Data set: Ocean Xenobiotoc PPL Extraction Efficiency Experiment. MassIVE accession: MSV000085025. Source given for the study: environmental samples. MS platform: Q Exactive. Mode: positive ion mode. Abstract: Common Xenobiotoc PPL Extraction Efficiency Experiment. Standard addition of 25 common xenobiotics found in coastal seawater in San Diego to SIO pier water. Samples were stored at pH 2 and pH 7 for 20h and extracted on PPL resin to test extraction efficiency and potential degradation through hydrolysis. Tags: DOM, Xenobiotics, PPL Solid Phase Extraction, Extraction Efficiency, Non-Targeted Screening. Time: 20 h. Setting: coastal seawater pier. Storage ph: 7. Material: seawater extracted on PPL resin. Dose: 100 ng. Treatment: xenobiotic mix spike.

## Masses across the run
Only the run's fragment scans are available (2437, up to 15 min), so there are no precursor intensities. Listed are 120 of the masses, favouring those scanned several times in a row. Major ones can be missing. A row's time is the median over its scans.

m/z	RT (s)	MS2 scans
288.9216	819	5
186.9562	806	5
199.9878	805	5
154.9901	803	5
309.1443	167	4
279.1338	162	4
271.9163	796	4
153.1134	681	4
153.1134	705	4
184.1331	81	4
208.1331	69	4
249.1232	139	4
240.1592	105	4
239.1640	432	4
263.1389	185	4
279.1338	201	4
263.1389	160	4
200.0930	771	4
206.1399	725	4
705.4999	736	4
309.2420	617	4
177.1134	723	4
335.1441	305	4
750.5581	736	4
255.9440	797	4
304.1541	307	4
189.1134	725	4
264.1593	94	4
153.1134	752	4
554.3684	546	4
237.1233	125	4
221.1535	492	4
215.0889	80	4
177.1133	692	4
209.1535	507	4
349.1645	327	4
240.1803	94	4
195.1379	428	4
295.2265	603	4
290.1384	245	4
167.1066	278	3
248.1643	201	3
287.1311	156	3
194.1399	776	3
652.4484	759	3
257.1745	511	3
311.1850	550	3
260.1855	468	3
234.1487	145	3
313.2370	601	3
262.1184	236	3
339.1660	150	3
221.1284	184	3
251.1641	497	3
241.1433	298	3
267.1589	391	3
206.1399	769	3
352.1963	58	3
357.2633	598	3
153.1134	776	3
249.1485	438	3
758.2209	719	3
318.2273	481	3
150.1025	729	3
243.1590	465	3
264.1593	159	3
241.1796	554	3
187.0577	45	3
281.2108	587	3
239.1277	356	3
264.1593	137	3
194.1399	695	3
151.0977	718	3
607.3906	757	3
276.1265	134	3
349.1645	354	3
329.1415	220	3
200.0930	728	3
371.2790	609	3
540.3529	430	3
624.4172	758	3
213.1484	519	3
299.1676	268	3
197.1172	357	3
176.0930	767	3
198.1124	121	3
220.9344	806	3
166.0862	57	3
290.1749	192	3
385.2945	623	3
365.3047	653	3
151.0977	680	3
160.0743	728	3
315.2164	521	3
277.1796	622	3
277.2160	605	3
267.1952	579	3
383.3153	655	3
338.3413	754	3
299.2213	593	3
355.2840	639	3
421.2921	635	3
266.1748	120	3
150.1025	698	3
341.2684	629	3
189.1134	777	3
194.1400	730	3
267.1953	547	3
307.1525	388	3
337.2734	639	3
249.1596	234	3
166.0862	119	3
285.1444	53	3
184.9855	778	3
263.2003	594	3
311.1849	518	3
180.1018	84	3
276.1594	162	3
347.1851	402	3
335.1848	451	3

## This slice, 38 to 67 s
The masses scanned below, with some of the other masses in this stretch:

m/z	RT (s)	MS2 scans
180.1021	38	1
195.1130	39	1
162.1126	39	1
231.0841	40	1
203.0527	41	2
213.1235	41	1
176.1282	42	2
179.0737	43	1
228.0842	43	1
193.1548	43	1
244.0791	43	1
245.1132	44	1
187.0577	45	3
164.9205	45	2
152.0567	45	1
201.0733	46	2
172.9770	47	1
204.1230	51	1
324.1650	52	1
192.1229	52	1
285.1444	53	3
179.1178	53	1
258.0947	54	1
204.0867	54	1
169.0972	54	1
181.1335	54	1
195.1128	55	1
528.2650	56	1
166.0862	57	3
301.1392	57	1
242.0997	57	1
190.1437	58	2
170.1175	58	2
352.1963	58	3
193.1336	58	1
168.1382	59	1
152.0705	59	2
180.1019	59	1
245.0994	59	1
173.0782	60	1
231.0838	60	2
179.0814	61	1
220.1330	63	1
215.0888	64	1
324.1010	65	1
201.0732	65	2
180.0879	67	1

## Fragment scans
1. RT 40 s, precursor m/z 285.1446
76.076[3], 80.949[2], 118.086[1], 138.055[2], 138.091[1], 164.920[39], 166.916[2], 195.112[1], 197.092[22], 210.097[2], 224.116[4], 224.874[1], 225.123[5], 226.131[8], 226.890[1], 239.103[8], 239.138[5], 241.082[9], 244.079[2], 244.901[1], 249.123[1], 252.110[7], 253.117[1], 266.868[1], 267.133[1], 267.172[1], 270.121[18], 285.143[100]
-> Losses from the precursor: C2H6O to 239.103, C2H4O2 to 225.123. Assigned product ions: 241.082 C10H13N2O5+, 239.103 C11H15N2O4+, 197.092 C9H13N2O3+. [M+H]+ of C13H20N2O5, probably Palythene, CC=CNC1=C(OC)C(=NCC(=O)O)CC(O)(CO)C1. Class: Carboxylic acids and derivatives.
Structure candidates for C13H20N2O5 [M+H]+, most likely first:
  Palythene, CC=CNC1=C(OC)C(=NCC(=O)O)CC(O)(CO)C1 (0.74)
  other (0.26)

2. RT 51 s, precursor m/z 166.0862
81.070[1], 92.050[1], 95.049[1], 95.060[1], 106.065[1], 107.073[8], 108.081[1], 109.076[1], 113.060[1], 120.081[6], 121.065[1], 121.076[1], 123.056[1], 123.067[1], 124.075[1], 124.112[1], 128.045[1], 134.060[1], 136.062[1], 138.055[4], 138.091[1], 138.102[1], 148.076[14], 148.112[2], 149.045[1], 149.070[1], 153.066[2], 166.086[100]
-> Peaks explained: 148.076 C9H10NO+, 138.055 C7H8NO2+, 134.060 C8H8NO+, 120.081 C8H10N+. Ion C9H12NO2+, likely [M+H]+ of C9H11NO2; structure open.

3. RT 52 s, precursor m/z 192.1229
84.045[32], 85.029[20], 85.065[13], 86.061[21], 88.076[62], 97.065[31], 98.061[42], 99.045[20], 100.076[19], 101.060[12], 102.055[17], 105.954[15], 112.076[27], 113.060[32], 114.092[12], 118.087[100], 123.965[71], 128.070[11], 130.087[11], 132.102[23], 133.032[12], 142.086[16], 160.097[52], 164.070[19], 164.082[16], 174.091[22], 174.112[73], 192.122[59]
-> Losses from the precursor: H2O to 174.112, CH4O to 160.097, C2H4O2 to 132.102, C3H9NO2 to 101.060. Ion C8H18NO4+, likely [M+H]+ of C8H17NO4; structure open. Class: Organooxygen compounds.

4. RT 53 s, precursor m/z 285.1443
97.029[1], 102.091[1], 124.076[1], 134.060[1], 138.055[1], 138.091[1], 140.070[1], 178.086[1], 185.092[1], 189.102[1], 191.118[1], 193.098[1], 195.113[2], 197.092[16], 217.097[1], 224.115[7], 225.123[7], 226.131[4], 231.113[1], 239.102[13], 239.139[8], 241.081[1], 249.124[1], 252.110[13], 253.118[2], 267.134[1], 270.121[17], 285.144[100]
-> Losses from the precursor: CH4O to 253.118, CH2O2 to 239.139, C2H6O to 239.102, C2H4O2 to 225.123. [M+H]+ of C13H20N2O5, probably Palythene, CC=CNC1=C(OC)C(=NCC(=O)O)CC(O)(CO)C1. Class: Carboxylic acids and derivatives.
Structure candidates for C13H20N2O5 [M+H]+, most likely first:
  Palythene, CC=CNC1=C(OC)C(=NCC(=O)O)CC(O)(CO)C1 (0.76)
  other (0.24)

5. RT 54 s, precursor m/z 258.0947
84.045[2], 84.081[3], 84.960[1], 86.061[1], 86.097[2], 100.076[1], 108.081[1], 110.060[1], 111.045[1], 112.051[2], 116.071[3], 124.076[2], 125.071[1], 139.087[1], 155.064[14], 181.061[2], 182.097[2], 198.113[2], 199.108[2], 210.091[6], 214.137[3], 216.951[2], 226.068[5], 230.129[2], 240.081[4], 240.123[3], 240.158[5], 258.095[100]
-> Ion formula probably C9H17NNaO6+. Another ion of the same compound would help confirm this.

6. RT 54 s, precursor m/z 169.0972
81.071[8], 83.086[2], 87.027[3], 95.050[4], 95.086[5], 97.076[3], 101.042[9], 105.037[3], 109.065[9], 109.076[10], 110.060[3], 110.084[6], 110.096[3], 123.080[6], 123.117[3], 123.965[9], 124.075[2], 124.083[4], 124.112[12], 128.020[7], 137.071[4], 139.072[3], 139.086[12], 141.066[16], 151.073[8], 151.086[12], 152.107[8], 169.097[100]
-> Losses from the precursor: H2O to 151.086, C2H4 to 141.066, CH2O to 139.086, C2H4O2 to 109.076. Assigned product ions: 151.086 C8H11N2O+, 141.066 C6H9N2O2+, 139.086 C7H11N2O+, 109.076 C6H9N2+. Ion C8H13N2O2+, likely [M+H]+ of C8H12N2O2; structure open.

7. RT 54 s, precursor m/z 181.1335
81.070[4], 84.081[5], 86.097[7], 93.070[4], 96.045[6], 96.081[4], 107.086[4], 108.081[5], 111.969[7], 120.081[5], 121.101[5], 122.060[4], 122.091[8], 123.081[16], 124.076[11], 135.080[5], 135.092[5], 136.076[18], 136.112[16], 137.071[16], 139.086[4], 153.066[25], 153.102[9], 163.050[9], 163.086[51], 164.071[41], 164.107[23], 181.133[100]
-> Losses from the precursor: NH3 to 164.107, C2H4 to 153.102, CH3NO to 136.112, C2H7N to 136.076. Ion formula probably C10H17N2O+.

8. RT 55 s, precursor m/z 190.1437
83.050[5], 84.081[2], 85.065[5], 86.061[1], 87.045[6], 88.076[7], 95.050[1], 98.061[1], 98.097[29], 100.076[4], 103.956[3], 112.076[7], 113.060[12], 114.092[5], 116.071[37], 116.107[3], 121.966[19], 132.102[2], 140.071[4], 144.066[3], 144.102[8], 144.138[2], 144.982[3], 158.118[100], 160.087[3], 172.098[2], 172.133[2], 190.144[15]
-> Assigned product ions: 158.118 C8H16NO2+, 116.071 C5H10NO2+. Ion C9H20NO3+, likely [M+H]+ of C9H19NO3; structure open.

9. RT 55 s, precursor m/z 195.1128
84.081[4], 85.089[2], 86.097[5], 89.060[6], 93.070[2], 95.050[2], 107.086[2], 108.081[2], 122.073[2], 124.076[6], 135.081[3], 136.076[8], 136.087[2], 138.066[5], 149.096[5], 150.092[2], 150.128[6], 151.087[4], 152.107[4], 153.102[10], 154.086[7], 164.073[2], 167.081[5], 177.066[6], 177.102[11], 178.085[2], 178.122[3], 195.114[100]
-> Fragment formulas: 177.102 C10H13N2O+, 153.102 C8H13N2O+. Ion formula C10H15N2O2+; adduct and structure open.

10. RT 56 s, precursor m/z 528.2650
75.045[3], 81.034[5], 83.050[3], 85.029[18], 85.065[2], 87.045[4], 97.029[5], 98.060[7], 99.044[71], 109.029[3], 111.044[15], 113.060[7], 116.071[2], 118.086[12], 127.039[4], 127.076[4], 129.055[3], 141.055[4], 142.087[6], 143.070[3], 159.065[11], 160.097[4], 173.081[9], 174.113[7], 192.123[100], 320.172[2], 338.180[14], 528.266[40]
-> Assigned product ions: 192.123 C8H18NO4+, 99.044 C5H7O2+. Ion C22H42NO13+, likely [M+H]+ of C22H41NO13; structure open. Class: Organooxygen compounds.

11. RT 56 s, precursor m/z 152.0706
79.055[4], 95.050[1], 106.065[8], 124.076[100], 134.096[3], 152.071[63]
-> Ion C8H10NO2+, likely [M+H]+ of C8H9NO2; structure open. Class: Pyridines and derivatives.

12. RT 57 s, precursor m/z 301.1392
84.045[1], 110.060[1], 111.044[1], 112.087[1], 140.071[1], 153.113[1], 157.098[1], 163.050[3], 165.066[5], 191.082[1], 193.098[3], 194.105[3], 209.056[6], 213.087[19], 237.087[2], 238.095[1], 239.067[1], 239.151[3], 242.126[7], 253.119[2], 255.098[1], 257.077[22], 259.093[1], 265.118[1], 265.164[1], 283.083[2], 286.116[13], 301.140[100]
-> Ion C13H21N2O6+, likely [M+H]+ of C13H20N2O6; structure open. Class: Carboxylic acids and derivatives.

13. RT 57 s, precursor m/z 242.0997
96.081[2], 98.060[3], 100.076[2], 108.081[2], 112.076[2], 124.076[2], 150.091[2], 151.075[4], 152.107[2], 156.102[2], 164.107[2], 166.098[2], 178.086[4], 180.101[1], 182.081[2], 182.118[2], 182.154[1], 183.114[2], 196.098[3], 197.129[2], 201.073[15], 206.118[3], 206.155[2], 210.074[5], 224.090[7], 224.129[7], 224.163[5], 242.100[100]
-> Losses from the precursor: H2O to 224.090, CH4O to 210.074. Ion formula probably C9H17NNaO5+.

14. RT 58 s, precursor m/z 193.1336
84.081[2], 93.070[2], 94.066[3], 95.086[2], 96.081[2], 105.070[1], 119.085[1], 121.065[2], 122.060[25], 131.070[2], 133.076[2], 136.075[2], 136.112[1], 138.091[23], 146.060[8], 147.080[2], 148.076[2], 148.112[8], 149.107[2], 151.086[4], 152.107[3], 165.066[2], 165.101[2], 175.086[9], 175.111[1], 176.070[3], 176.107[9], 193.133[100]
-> Ion formula C11H17N2O+; adduct and structure open.

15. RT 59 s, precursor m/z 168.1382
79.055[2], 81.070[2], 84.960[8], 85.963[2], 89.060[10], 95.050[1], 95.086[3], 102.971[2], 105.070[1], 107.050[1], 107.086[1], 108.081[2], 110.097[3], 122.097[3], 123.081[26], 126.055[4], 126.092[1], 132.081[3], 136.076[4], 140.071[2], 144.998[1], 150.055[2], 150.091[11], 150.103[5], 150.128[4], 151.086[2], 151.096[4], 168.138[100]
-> Losses from the precursor: H2O to 150.128, C2H7N to 123.081, C2H6O to 122.097. Ion C10H18NO+, likely [M+H]+ of C10H17NO; structure open.

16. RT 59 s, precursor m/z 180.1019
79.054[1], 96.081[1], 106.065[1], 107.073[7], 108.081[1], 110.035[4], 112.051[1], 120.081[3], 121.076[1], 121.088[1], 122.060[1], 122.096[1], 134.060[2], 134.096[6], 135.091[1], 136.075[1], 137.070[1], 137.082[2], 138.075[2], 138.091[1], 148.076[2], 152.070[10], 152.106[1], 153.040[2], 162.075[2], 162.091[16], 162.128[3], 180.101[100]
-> Losses from the precursor: H2O to 162.091, C2H4 to 152.070, CH2O2 to 134.096, C2H4O2 to 120.081. Ion C10H14NO2+, likely [M+H]+ of C10H13NO2; structure open.

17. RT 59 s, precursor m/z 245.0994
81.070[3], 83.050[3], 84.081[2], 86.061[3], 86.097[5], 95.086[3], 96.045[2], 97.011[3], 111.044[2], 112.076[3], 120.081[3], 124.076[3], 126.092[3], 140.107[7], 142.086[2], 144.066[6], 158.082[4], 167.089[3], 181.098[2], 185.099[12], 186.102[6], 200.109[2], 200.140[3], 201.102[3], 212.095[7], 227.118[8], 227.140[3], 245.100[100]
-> Small ions: 140.107 C8H14NO+, 126.092 C7H12NO+, 124.076 C7H10NO+, 120.081 C8H10N+, 86.061 C4H8NO+. Often a marker: 120.081 (phenylalanine immonium); isomers are possible.

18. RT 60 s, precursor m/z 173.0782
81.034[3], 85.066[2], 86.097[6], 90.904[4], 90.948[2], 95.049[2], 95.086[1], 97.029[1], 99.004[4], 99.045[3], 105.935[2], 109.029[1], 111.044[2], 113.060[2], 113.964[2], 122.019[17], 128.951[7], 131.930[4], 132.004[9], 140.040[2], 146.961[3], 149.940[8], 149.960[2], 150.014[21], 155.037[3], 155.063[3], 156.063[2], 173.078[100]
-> Small ions: 99.045 C5H7O2+, 97.029 C5H5O2+.

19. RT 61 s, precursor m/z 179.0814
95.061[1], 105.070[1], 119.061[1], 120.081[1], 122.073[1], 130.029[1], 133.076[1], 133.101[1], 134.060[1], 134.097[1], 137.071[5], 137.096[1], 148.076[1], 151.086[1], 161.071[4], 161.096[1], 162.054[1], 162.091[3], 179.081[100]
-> Ion formula C9H11N2O2+; adduct and structure open.

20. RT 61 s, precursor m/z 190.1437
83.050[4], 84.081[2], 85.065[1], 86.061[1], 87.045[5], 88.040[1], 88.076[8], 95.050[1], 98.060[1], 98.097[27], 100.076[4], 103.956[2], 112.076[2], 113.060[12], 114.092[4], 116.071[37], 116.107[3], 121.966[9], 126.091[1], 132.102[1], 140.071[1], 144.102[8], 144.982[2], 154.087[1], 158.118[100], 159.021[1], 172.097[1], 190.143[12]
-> Losses from the precursor: CH4O to 158.118. Ion C9H20NO3+, likely [M+H]+ of C9H19NO3; structure open.

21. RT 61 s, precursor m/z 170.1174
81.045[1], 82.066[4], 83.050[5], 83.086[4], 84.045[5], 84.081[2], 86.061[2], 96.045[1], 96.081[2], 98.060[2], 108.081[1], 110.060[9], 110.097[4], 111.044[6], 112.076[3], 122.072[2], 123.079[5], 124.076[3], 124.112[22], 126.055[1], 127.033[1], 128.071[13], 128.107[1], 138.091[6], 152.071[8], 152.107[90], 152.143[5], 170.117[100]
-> Fragment formulas: 152.107 C9H14NO+, 138.091 C8H12NO+, 128.071 C6H10NO2+, 124.112 C8H14N+, 111.044 C6H7O2+, 110.060 C6H8NO+. Ion formula C9H16NO2+; adduct and structure open.

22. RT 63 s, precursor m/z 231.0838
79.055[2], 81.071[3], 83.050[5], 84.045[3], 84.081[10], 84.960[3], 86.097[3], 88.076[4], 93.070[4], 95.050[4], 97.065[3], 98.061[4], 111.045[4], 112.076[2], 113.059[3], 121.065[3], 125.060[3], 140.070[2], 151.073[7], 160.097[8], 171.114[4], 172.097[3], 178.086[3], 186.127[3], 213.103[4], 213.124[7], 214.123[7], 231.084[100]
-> Small ions: 121.065 C8H9O+, 98.061 C5H8NO+, 95.050 C6H7O+, 93.070 C7H9+, 88.076 C4H10NO+.

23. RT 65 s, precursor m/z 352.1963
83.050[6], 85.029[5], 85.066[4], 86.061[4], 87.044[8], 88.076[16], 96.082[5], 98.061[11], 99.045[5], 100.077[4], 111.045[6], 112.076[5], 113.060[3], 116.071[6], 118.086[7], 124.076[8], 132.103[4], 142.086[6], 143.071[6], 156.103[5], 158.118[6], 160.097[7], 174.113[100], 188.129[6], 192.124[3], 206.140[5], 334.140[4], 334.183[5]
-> Ion formula C15H30NO8+; adduct and structure open. Class: Organooxygen compounds.

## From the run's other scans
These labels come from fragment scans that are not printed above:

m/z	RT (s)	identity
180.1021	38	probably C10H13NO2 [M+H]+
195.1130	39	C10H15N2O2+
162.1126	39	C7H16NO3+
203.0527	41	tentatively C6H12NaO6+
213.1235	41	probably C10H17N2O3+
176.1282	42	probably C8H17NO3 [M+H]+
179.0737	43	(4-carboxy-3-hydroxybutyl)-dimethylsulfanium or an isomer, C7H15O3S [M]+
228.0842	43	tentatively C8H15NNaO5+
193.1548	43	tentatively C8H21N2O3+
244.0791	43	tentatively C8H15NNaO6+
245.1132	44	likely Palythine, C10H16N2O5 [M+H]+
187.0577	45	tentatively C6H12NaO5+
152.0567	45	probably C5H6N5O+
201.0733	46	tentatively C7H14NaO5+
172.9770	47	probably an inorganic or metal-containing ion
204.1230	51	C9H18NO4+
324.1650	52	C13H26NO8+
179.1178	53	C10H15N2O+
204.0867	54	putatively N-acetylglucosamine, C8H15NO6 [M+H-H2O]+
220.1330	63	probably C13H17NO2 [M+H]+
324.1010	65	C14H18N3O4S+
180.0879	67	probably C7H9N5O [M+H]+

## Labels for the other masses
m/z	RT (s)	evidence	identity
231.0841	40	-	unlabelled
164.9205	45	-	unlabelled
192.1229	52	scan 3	probably C8H17NO4 [M+H]+
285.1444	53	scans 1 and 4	likely Palythene, C13H20N2O5 [M+H]+
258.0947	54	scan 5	tentatively C9H17NNaO6+
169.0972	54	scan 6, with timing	probably [M+NH4]+ of the molecule that gives 152.0705 (C8H9NO2)
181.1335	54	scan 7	tentatively C10H17N2O+
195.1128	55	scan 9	C10H15N2O2+
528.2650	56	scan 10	probably C22H41NO13 [M+H]+
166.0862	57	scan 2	probably C9H11NO2 [M+H]+
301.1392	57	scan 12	probably C13H20N2O6 [M+H]+
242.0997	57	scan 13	tentatively C9H17NNaO5+
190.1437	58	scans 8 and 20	probably C9H19NO3 [M+H]+
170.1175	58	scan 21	C9H16NO2+
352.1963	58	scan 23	C15H30NO8+
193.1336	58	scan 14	C11H17N2O+
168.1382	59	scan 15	probably C10H17NO [M+H]+
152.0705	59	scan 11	probably C8H9NO2 [M+H]+
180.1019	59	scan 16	probably C10H13NO2 [M+H]+
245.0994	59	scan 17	unlabelled
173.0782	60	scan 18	unlabelled
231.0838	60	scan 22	unlabelled
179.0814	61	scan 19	C9H11N2O2+
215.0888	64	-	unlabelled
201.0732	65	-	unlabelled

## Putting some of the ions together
- At 59 s, 2 masses probably come from one molecule, C8H9NO2: 152.0705 [M+H]+ and 169.0972 [M+NH4]+.